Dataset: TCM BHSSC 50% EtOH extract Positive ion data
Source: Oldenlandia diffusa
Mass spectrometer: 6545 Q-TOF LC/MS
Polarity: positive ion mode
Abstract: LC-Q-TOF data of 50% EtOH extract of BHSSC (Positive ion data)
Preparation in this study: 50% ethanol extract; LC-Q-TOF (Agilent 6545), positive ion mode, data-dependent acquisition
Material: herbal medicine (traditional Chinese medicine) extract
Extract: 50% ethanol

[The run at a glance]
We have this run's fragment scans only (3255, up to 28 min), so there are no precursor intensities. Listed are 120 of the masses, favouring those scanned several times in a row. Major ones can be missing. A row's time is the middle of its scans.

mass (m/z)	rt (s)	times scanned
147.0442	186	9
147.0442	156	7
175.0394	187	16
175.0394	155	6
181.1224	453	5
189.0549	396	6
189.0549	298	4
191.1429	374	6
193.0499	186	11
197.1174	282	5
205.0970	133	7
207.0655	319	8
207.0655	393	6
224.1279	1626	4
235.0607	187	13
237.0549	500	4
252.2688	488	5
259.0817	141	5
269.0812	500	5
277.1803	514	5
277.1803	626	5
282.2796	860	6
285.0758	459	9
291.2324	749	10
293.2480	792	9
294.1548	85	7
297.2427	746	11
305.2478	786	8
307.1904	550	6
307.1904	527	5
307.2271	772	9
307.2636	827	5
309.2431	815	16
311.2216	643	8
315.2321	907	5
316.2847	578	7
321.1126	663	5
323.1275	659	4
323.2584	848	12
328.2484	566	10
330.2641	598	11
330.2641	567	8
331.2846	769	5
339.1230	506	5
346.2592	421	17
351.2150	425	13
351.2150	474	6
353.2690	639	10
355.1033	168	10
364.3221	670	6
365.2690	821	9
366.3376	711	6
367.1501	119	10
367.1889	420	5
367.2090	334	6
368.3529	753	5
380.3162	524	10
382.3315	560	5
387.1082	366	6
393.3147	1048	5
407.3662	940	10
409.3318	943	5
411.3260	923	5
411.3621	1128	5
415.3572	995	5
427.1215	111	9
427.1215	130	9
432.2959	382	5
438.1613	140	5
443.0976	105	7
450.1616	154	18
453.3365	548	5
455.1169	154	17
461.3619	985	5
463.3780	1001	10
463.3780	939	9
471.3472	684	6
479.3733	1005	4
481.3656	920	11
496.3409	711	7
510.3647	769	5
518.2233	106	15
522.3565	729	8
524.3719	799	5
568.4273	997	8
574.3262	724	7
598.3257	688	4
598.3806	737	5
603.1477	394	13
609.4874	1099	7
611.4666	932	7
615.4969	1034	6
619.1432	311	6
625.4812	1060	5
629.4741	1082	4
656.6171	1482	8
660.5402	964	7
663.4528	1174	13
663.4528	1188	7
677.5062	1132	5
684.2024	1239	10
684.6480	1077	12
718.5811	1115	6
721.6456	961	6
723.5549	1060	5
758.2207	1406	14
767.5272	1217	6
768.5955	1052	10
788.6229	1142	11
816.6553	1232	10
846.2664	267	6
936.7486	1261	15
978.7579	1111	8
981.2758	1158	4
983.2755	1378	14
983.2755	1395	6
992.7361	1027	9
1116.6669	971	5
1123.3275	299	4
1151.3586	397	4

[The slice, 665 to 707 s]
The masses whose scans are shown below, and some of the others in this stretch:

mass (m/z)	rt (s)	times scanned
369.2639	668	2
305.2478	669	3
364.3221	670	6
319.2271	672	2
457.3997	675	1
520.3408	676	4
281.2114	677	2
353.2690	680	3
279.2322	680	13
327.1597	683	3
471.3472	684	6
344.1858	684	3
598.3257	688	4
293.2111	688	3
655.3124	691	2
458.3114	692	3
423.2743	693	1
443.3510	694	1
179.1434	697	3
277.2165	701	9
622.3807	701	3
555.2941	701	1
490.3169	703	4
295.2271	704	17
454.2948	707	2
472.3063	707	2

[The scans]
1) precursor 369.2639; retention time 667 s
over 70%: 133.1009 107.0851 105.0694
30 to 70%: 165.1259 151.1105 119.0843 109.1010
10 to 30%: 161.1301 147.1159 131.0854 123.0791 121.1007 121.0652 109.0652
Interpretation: C21H37O5+; most likely C21H36O5 as [M+H]+. No structure assigned. Estimated probability 0.73.
Peak assignments:
- 165.1259: C11H17O+
- 151.1105: C10H15O+
- 147.1159: C11H15+
- 131.0854: C10H11+
- 123.0791: C8H11O+
- 121.0652: C8H9O+
- 119.0843: C9H11+
- 109.1010: C8H13+
- 109.0652: C7H9O+
- 107.0851: C8H11+
- 105.0694: C8H9+

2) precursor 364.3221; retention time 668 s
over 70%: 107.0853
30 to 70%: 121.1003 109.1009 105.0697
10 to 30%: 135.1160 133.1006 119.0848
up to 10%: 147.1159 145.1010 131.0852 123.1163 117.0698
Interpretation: C23H42NO2+; most likely C23H42NO2 as [M]+. No structure assigned. Estimated probability 0.87. Likely class: Organonitrogen compounds.
Peak assignments:
- 147.1159: C11H15+
- 145.1010: C11H13+
- 135.1160: C10H15+
- 131.0852: C10H11+
- 123.1163: C9H15+
- 119.0848: C9H11+
- 117.0698: C9H9+
- 109.1009: C8H13+
- 107.0853: C8H11+
- 105.0697: C8H9+

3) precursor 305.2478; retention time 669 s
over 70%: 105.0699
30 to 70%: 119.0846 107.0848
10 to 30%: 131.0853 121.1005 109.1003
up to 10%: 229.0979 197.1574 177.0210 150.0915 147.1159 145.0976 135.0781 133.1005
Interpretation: Tentative composition C20H33O2+. Estimated probability 0.79.
Peak assignments:
- 147.1159: C11H15+ loss of C9H18O2
- 131.0853: C10H11+ loss of C10H22O2
- 119.0846: C9H11+ loss of C11H22O2
- 109.1003: C8H13+ loss of C12H20O2
- 107.0848: C8H11+ loss of C12H22O2
- 105.0699: C8H9+

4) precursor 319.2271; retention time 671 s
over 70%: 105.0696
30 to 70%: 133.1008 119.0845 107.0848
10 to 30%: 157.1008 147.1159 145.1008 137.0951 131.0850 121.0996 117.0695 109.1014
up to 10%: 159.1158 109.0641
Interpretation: C20H31O3+; most likely C20H30O3 as [M+H]+. No structure assigned. Estimated probability 0.84.
Peak assignments:
- 159.1158: C12H15+ loss of C8H16O3
- 157.1008: C12H13+ loss of C8H18O3
- 147.1159: C11H15+ loss of C9H16O3
- 145.1008: C11H13+ loss of C9H18O3
- 137.0951: C9H13O+ loss of C11H18O2
- 131.0850: C10H11+ loss of C10H20O3
- 119.0845: C9H11+
- 117.0695: C9H9+
- 109.1014: C8H13+
- 109.0641: C7H9O+
- 107.0848: C8H11+
- 105.0696: C8H9+

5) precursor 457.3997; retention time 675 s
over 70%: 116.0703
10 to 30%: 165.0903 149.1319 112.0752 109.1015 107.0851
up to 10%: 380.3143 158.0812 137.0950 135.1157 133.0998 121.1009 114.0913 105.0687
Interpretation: Small ions: 158.0812 C7H12NO3+, 149.1319 C11H17+, 135.1157 C10H15+, 116.0703 C5H10NO2+, 114.0913 C6H12NO+, 109.1015 C8H13+, 107.0851 C8H11+, 105.0687 C8H9+. Tentative formulas, best first: C26H53N2O4+, score 0.46.

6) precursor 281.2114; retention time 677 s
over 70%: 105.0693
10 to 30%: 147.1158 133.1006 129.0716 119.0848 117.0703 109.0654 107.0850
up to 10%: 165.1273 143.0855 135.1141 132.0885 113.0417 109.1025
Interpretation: Composition C17H29O3+; not identified further. Estimated probability 0.97.
Peak assignments:
- 165.1273: C11H17O+ loss of C6H12O2
- 147.1158: C11H15+ loss of C6H14O3
- 143.0855: C11H11+
- 119.0848: C9H11+ loss of C8H18O3
- 117.0703: C9H9+
- 109.0654: C7H9O+ loss of C10H20O2
- 107.0850: C8H11+ loss of C9H18O3
- 105.0693: C8H9+ loss of C9H20O3

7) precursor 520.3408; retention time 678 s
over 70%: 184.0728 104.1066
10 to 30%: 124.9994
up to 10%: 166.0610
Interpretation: Lipid: LPC 18:2 (C26H50NO7P, [M+H]+). The chain is known only by its carbons and double bonds.
Peak assignments:
- 184.0728: C5H15NO4P+
- 124.9994: C2H6O4P+
- 104.1066: C5H14NO+

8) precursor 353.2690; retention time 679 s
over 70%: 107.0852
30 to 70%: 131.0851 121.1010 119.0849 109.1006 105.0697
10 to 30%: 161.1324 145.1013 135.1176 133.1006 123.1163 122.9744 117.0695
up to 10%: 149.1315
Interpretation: Likely the lipid MG 18:3 (C21H36O4, [M+H]+). Estimated probability 0.71.
Peak assignments:
- 161.1324: C12H17+ loss of C9H20O4
- 149.1315: C11H17+
- 145.1013: C11H13+
- 131.0851: C10H11+
- 123.1163: C9H15+
- 119.0849: C9H11+
- 117.0695: C9H9+
- 109.1006: C8H13+
- 107.0852: C8H11+
- 105.0697: C8H9+

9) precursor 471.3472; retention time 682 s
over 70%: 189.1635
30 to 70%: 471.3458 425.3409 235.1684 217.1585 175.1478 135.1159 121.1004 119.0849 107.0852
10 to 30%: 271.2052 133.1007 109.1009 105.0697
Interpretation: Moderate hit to enoxolone, CC1(C(=O)O)CCC2(C)CCC3(C)C(=CC(=O)C4C5(C)CCC(O)C(C)(C)C5CCC43C)C2C1; C30H46O4 as [M+H]+. The formula is firmer than the structure. Could also be CC1(C(=O)O)CCC2(C)CCC3(C)C(=C2C1)CC(=O)C1C2(C)CCC(O)C(C)(C)C2CCC13C. Compound class: Lipids and lipid-like molecules > Prenol lipids.
Peak assignments:
- 471.3458: C30H47O4+ precursor
- 425.3409: C29H45O2+ loss of CH2O2
- 271.2052: C19H27O+
- 235.1684: C15H23O2+
- 217.1585: C15H21O+
- 189.1635: C14H21+
- 175.1478: C13H19+
- 135.1159: C10H15+
- 119.0849: C9H11+
- 109.1009: C8H13+
- 107.0852: C8H11+
- 105.0697: C8H9+

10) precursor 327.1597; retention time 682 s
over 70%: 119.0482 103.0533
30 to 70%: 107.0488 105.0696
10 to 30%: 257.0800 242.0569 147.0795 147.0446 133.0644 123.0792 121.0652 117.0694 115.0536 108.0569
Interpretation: Composition C20H23O4+; not identified further. Estimated probability 1.00.
Peak assignments:
- 257.0800: C15H13O4+ loss of C5H10
- 242.0569: C14H10O4+•
- 147.0795: C10H11O+ loss of C10H12O3
- 133.0644: C9H9O+ loss of C11H14O3
- 123.0792: C8H11O+
- 121.0652: C8H9O+
- 119.0482: C8H7O+
- 117.0694: C9H9+
- 115.0536: C9H7+
- 108.0569: C7H8O+•
- 107.0488: C7H7O+
- 105.0696: C8H9+
- 103.0533: C8H7+

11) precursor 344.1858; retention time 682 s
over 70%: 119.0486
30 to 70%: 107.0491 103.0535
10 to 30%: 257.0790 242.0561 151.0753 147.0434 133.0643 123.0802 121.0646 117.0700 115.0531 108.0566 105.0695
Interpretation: Composition C20H26NO4+; not identified further. Estimated probability 1.00. Likely class: Benzene and substituted derivatives.
Peak assignments:
- 257.0790: C15H13O4+ loss of C5H13N
- 242.0561: C14H10O4+•
- 151.0753: C9H11O2+ loss of C11H15NO2
- 147.0434: C9H7O2+ loss of C11H19NO2
- 133.0643: C9H9O+
- 123.0802: C8H11O+
- 121.0646: C8H9O+
- 119.0486: C8H7O+
- 117.0700: C9H9+
- 115.0531: C9H7+
- 108.0566: C7H8O+•
- 107.0491: C7H7O+
- 105.0695: C8H9+
- 103.0535: C8H7+

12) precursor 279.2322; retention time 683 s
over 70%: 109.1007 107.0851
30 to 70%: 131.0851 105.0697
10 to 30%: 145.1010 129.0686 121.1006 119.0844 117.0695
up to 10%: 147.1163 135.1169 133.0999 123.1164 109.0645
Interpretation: Composition C18H31O2+; not identified further. Estimated probability 1.00.
Peak assignments:
- 147.1163: C11H15+ loss of C7H16O2
- 145.1010: C11H13+
- 135.1169: C10H15+ loss of C8H16O2
- 131.0851: C10H11+
- 129.0686: C10H9+
- 123.1164: C9H15+ loss of C9H16O2
- 119.0844: C9H11+ loss of C9H20O2
- 117.0695: C9H9+
- 109.1007: C8H13+ loss of C10H18O2
- 109.0645: C7H9O+ loss of C11H22O
- 107.0851: C8H11+ loss of C10H20O2
- 105.0697: C8H9+ loss of C10H22O2

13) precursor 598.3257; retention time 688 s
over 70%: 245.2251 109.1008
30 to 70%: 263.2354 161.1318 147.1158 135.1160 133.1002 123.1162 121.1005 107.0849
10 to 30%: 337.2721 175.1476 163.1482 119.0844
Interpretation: A weak lead: SQMG 18:2, C27H48O11S, [M+NH4]+. Estimated probability 0.54.
Peak assignments:
- 337.2721: C21H37O3+
- 263.2354: C18H31O+
- 245.2251: C18H29+
- 175.1476: C13H19+
- 163.1482: C12H19+
- 161.1318: C12H17+
- 147.1158: C11H15+
- 135.1160: C10H15+
- 123.1162: C9H15+
- 119.0844: C9H11+
- 109.1008: C8H13+
- 107.0849: C8H11+

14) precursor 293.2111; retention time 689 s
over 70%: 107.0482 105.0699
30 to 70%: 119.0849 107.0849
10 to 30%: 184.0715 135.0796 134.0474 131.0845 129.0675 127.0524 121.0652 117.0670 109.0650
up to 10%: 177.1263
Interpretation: C18H29O3+; most likely C18H28O3 as [M+H]+. No structure assigned. Estimated probability 0.81.
Peak assignments:
- 177.1263: C12H17O+ loss of C6H12O2
- 135.0796: C9H11O+ loss of C9H18O2
- 131.0845: C10H11+ loss of C8H18O3
- 121.0652: C8H9O+ loss of C10H20O2
- 119.0849: C9H11+ loss of C9H18O3
- 109.0650: C7H9O+ loss of C11H20O2
- 107.0849: C8H11+ loss of C10H18O3
- 107.0482: C7H7O+ loss of C11H22O2
- 105.0699: C8H9+ loss of C10H20O3

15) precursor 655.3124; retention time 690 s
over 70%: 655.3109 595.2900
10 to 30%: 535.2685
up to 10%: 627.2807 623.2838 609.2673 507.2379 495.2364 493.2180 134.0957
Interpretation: C37H43N4O7+; most likely C37H42N4O7 as [M+H]+. No structure assigned. Estimated probability 0.82. Likely class: Tetrapyrroles and derivatives.
Peak assignments:
- 655.3109: C37H43N4O7+ precursor
- 627.2807: C35H39N4O7+ loss of C2H4
- 623.2838: C36H39N4O6+ loss of CH4O
- 609.2673: C35H37N4O6+ loss of C2H6O
- 595.2900: C35H39N4O5+ loss of C2H4O2
- 493.2180: C29H33O7+ loss of C8H10N4
- 134.0957: C9H12N+

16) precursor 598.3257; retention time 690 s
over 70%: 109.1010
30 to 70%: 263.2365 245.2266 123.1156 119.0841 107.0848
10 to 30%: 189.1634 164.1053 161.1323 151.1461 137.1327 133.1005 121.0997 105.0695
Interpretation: Small ions: 161.1323 C12H17+, 137.1327 C10H17+, 123.1156 C9H15+, 109.1010 C8H13+, 107.0848 C8H11+, 105.0695 C8H9+.

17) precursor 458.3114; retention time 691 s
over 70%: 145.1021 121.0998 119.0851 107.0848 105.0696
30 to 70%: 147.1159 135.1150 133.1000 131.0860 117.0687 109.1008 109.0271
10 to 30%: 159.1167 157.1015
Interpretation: Tentative composition C24H44NO7+. Estimated probability 0.82.
Peak assignments:
- 159.1167: C12H15+
- 157.1015: C12H13+
- 147.1159: C11H15+
- 131.0860: C10H11+
- 119.0851: C9H11+
- 117.0687: C9H9+
- 109.1008: C8H13+
- 109.0271: C6H5O2+
- 107.0848: C8H11+
- 105.0696: C8H9+

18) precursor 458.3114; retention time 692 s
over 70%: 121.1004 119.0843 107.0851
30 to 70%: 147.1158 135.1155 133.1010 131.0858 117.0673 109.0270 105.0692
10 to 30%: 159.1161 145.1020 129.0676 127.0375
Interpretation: Tentative composition C24H44NO7+. Estimated probability 0.82.
Peak assignments:
- 159.1161: C12H15+
- 147.1158: C11H15+
- 135.1155: C10H15+
- 131.0858: C10H11+
- 119.0843: C9H11+
- 107.0851: C8H11+
- 105.0692: C8H9+

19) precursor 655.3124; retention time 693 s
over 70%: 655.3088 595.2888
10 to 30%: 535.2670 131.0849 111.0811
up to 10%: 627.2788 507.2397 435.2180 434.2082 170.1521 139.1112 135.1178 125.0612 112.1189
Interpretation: C37H43N4O7+; most likely C37H42N4O7 as [M+H]+. No structure assigned. Estimated probability 0.78. Likely class: Tetrapyrroles and derivatives. This scan alone may not settle the call.
Peak assignments:
- 655.3088: C37H43N4O7+ precursor
- 627.2788: C35H39N4O7+ loss of C2H4
- 595.2888: C35H39N4O5+ loss of C2H4O2
- 139.1112: C9H15O+
- 131.0849: C10H11+

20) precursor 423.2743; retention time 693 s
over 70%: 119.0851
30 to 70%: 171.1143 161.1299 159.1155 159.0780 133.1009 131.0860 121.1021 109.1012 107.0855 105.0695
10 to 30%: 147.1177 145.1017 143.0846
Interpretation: Composition C24H39O6+; not identified further. Estimated probability 0.96.
Peak assignments:
- 159.1155: C12H15+
- 143.0846: C11H11+
- 131.0860: C10H11+
- 119.0851: C9H11+
- 109.1012: C8H13+
- 107.0855: C8H11+
- 105.0695: C8H9+

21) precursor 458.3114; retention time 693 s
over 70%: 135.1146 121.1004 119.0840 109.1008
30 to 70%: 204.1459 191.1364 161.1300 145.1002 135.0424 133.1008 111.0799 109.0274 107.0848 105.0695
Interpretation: Tentative composition C24H44NO7+. This scan alone may not settle the call.

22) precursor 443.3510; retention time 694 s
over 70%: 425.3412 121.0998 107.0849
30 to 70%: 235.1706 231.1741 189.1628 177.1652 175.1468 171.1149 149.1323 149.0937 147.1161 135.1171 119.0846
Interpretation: Composition C29H47O3+; not identified further. Estimated probability 0.97.
Peak assignments:
- 425.3412: C29H45O2+ loss of H2O
- 231.1741: C16H23O+
- 189.1628: C14H21+
- 175.1468: C13H19+
- 149.1323: C11H17+
- 147.1161: C11H15+
- 135.1171: C10H15+
- 119.0846: C9H11+
- 107.0849: C8H11+

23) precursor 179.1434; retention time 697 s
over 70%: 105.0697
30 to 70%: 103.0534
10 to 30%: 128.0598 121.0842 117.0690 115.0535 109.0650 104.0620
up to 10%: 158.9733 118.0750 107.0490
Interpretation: C12H19O+; most likely C12H18O as [M+H]+. No structure assigned. Estimated probability 0.85.
Peak assignments:
- 117.0690: C9H9+
- 109.0650: C7H9O+ loss of C5H10
- 107.0490: C7H7O+ loss of C5H12
- 105.0697: C8H9+ loss of C4H10O
- 104.0620: C8H8+•

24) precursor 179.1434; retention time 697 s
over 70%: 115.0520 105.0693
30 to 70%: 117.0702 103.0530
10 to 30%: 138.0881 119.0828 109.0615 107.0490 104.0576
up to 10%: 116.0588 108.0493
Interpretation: Composition C12H19O+; not identified further. This ion alone may not settle the call. Much of the strong signal is not assigned to this ion.

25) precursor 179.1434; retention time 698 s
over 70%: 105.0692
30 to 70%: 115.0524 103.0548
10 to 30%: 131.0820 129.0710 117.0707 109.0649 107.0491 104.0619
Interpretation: C12H19O+; most likely C12H18O as [M+H]+. No structure assigned. Estimated probability 0.86.
Peak assignments:
- 109.0649: C7H9O+ loss of C5H10
- 107.0491: C7H7O+ loss of C5H12
- 105.0692: C8H9+ loss of C4H10O
- 104.0619: C8H8+•

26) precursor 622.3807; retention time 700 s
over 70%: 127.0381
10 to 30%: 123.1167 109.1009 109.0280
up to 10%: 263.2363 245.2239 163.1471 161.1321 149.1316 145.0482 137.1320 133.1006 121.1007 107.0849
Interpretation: [M+NH4]+ of C30H52O12; a weak lead is CCCCCC=CCC=CCCCCCCCC(=O)OCC1OC(OC2OC(CO)C(O)C(O)C2O)C(O)C(O)C1O or something close to it. Estimated probability 0.51.
Peak assignments:
- 263.2363: C18H31O+
- 163.1471: C12H19+
- 161.1321: C12H17+
- 149.1316: C11H17+
- 145.0482: C6H9O4+
- 137.1320: C10H17+
- 127.0381: C6H7O3+
- 123.1167: C9H15+
- 109.1009: C8H13+
- 109.0280: C6H5O2+
- 107.0849: C8H11+

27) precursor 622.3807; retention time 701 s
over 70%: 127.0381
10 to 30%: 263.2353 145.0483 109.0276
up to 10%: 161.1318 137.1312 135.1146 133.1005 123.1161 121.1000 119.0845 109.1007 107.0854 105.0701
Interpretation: [M+NH4]+ of C30H52O12; a weak lead is CCCCCC=CCC=CCCCCCCCC(=O)OCC1OC(OC2OC(CO)C(O)C(O)C2O)C(O)C(O)C1O or something close to it. Estimated probability 0.51.
Peak assignments:
- 263.2353: C18H31O+
- 161.1318: C12H17+
- 145.0483: C6H9O4+
- 137.1312: C10H17+
- 127.0381: C6H7O3+
- 123.1161: C9H15+
- 119.0845: C9H11+
- 109.1007: C8H13+
- 109.0276: C6H5O2+
- 107.0854: C8H11+
- 105.0701: C8H9+

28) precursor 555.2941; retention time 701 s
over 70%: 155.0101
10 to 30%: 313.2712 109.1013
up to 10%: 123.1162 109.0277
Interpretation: Small ions: 123.1162 C9H15+, 109.1013 C8H13+.

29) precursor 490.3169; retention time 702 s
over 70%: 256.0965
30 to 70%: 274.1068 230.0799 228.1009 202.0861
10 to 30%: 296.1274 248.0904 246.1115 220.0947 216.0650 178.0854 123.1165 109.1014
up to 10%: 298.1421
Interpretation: Level 3: C28H43NO6 | [M+H]+ | CCC(C)CC(C)C=C(C)C1OC(c2c(O)c(C3(O)CCC(=O)CC3O)cn(C)c2=O)CCC1C or isomer. Belongs to Lipids and lipid-like molecules > Prenol lipids.
Peak assignments:
- 274.1068: C15H16NO4+
- 256.0965: C15H14NO3+
- 248.0904: C13H14NO4+
- 246.1115: C14H16NO3+
- 230.0799: C13H12NO3+
- 228.1009: C14H14NO2+
- 220.0947: C12H14NO3+
- 216.0650: C12H10NO3+
- 202.0861: C12H12NO2+
- 178.0854: C10H12NO2+
- 123.1165: C9H15+
- 109.1014: C8H13+

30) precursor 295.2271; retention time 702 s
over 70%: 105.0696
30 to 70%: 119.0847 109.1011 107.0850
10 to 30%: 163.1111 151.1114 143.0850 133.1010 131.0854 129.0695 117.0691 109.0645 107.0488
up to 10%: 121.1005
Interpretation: C18H31O3+; most likely C18H30O3 as [M+H]+. No structure assigned. Estimated probability 0.98.
Peak assignments:
- 163.1111: C11H15O+ loss of C7H16O2
- 151.1114: C10H15O+ loss of C8H16O2
- 143.0850: C11H11+
- 131.0854: C10H11+
- 129.0695: C10H9+
- 119.0847: C9H11+ loss of C9H20O3
- 117.0691: C9H9+
- 109.1011: C8H13+ loss of C10H18O3
- 109.0645: C7H9O+ loss of C11H22O2
- 107.0850: C8H11+ loss of C10H20O3
- 107.0488: C7H7O+ loss of C11H24O2
- 105.0696: C8H9+ loss of C10H22O3

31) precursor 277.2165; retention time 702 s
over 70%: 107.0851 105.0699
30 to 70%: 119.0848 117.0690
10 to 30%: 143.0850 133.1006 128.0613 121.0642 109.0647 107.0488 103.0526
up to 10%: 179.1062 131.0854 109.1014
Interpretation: Composition C18H29O2+; not identified further. Estimated probability 1.00. Likely class: Prenol lipids.
Peak assignments:
- 179.1062: C11H15O2+ loss of C7H14
- 143.0850: C11H11+
- 131.0854: C10H11+ loss of C8H18O2
- 128.0613: C10H8+•
- 121.0642: C8H9O+ loss of C10H20O
- 119.0848: C9H11+ loss of C9H18O2
- 117.0690: C9H9+ loss of C9H20O2
- 109.1014: C8H13+ loss of C10H16O2
- 109.0647: C7H9O+ loss of C11H20O
- 107.0851: C8H11+ loss of C10H18O2
- 107.0488: C7H7O+ loss of C11H22O
- 105.0699: C8H9+ loss of C10H20O2

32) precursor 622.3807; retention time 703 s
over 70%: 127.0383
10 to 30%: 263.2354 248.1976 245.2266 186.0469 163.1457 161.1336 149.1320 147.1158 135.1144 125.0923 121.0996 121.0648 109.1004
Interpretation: C30H56NO12+; most likely C30H52O12 as [M+NH4]+. No structure assigned. Estimated probability 0.79.
Peak assignments:
- 263.2354: C18H31O+
- 245.2266: C18H29+
- 149.1320: C11H17+
- 147.1158: C11H15+
- 127.0383: C6H7O3+
- 121.0648: C8H9O+
- 109.1004: C8H13+
Chance of each structure for C30H52O12 [M+NH4]+:
- CCCCCC=CCC=CCCCCCCCC(=O)OCC1(OC2OC(CO)C(O)C(O)C2O)OC(CO)C(O)C1O (0.10)
- CCCCCC=CCC=CCCCCCCCC(=O)OC1C(O)C(CO)OC(OC2C(CO)OC(O)C(O)C2O)C1O (0.06)
- CCCCCC=CCC=CCCCCCCCC(=O)OC1C(O)C(CO)OC(OC2OC(CO)C(O)C(O)C2O)C1O (0.05)
- CCCCCC=CCC=CCCCCCCCC(=O)OCC1OC(OC2C(CO)OC(O)C(O)C2O)C(O)C(O)C1O (0.05)
- CCCCCC=CCC=CCCCCCCCC(=O)OCC1OC(OC2OC(CO)C(O)C(O)C2O)C(O)C(O)C1O (0.05)
- something else (0.69)

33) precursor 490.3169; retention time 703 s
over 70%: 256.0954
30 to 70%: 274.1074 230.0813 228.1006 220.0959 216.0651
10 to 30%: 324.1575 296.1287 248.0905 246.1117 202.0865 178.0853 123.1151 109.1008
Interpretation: [M+H]+ of C28H43NO6; probably Oxysporidinone, CCC(C)CC(C)C=C(C)C1OC(c2c(O)c(C3(O)CCC(=O)CC3O)cn(C)c2=O)CCC1C or a near isomer. Estimated probability 0.85. Likely class: Prenol lipids.
Peak assignments:
- 324.1575: C17H24O6+•
- 274.1074: C15H16NO4+
- 256.0954: C15H14NO3+
- 248.0905: C13H14NO4+
- 246.1117: C14H16NO3+
- 230.0813: C13H12NO3+
- 228.1006: C14H14NO2+
- 220.0959: C12H14NO3+
- 216.0651: C12H10NO3+
- 202.0865: C12H12NO2+
- 178.0853: C10H12NO2+
- 109.1008: C8H13+
Chance of each structure for C28H43NO6 [M+H]+:
- Oxysporidinone, CCC(C)CC(C)C=C(C)C1OC(c2c(O)c(C3(O)CCC(=O)CC3O)cn(C)c2=O)CCC1C (0.45)
- something else (0.55)

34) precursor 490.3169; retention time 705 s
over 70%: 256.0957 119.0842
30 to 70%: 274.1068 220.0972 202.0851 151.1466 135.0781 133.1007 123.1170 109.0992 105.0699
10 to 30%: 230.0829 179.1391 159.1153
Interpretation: Tentative composition C28H44NO6+. Estimated probability 0.72.
Peak assignments:
- 274.1068: C15H16NO4+
- 256.0957: C15H14NO3+
- 220.0972: C12H14NO3+
- 202.0851: C12H12NO2+
- 159.1153: C12H15+
- 123.1170: C9H15+
- 119.0842: C9H11+
- 105.0699: C8H9+

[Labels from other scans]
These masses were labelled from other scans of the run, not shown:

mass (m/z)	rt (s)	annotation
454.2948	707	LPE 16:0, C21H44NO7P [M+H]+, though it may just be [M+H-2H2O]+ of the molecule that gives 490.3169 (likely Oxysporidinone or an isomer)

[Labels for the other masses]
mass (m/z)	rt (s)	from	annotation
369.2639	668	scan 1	probably C21H36O5 [M+H]+
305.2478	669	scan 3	tentatively C20H33O2+
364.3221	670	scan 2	probably C23H42NO2 [M]+
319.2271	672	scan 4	probably C20H30O3 [M+H]+
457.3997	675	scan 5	no label
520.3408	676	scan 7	LPC 18:2, C26H50NO7P [M+H]+
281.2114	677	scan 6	C17H29O3+
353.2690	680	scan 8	likely MG 18:3, C21H36O4 [M+H]+
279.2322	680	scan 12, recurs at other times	C18H31O2+ (perhaps background, or a peak's tail)
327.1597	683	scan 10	C20H23O4+
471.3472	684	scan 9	tentatively enoxolone or an isomer, C30H46O4 [M+H]+
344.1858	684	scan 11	C20H26NO4+
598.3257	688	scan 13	tentatively SQMG 18:2, C27H48O11S [M+NH4]+
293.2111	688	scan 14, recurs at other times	probably C18H28O3 [M+H]+ (perhaps background, or a peak's tail)
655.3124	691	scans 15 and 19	probably C37H42N4O7 [M+H]+
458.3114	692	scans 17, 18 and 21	tentatively C24H44NO7+
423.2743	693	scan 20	C24H39O6+
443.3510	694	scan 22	C29H47O3+
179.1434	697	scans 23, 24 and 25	probably C12H18O [M+H]+
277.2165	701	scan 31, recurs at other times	C18H29O2+ (perhaps background, or a peak's tail)
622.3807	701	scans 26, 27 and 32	tentatively CCCCCC=CCC=CCCCCCCCC(=O)OCC1OC(OC2OC(CO)C(O)C(O)C2O)C(O)C(O)C1O or an isomer, C30H52O12 [M+NH4]+
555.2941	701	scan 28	no label
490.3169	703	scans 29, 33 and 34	likely Oxysporidinone or an isomer, C28H43NO6 [M+H]+
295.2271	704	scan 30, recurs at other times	probably C18H30O3 [M+H]+ (perhaps background, or a peak's tail)
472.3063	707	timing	probably [M+H-H2O]+ of the molecule that gives 490.3169 (likely Oxysporidinone or an isomer)

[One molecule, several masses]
- At 703 s, 2 masses probably come from one molecule, likely Oxysporidinone or an isomer (C28H43NO6): 490.3169 [M+H]+ and 472.3063 [M+H-H2O]+.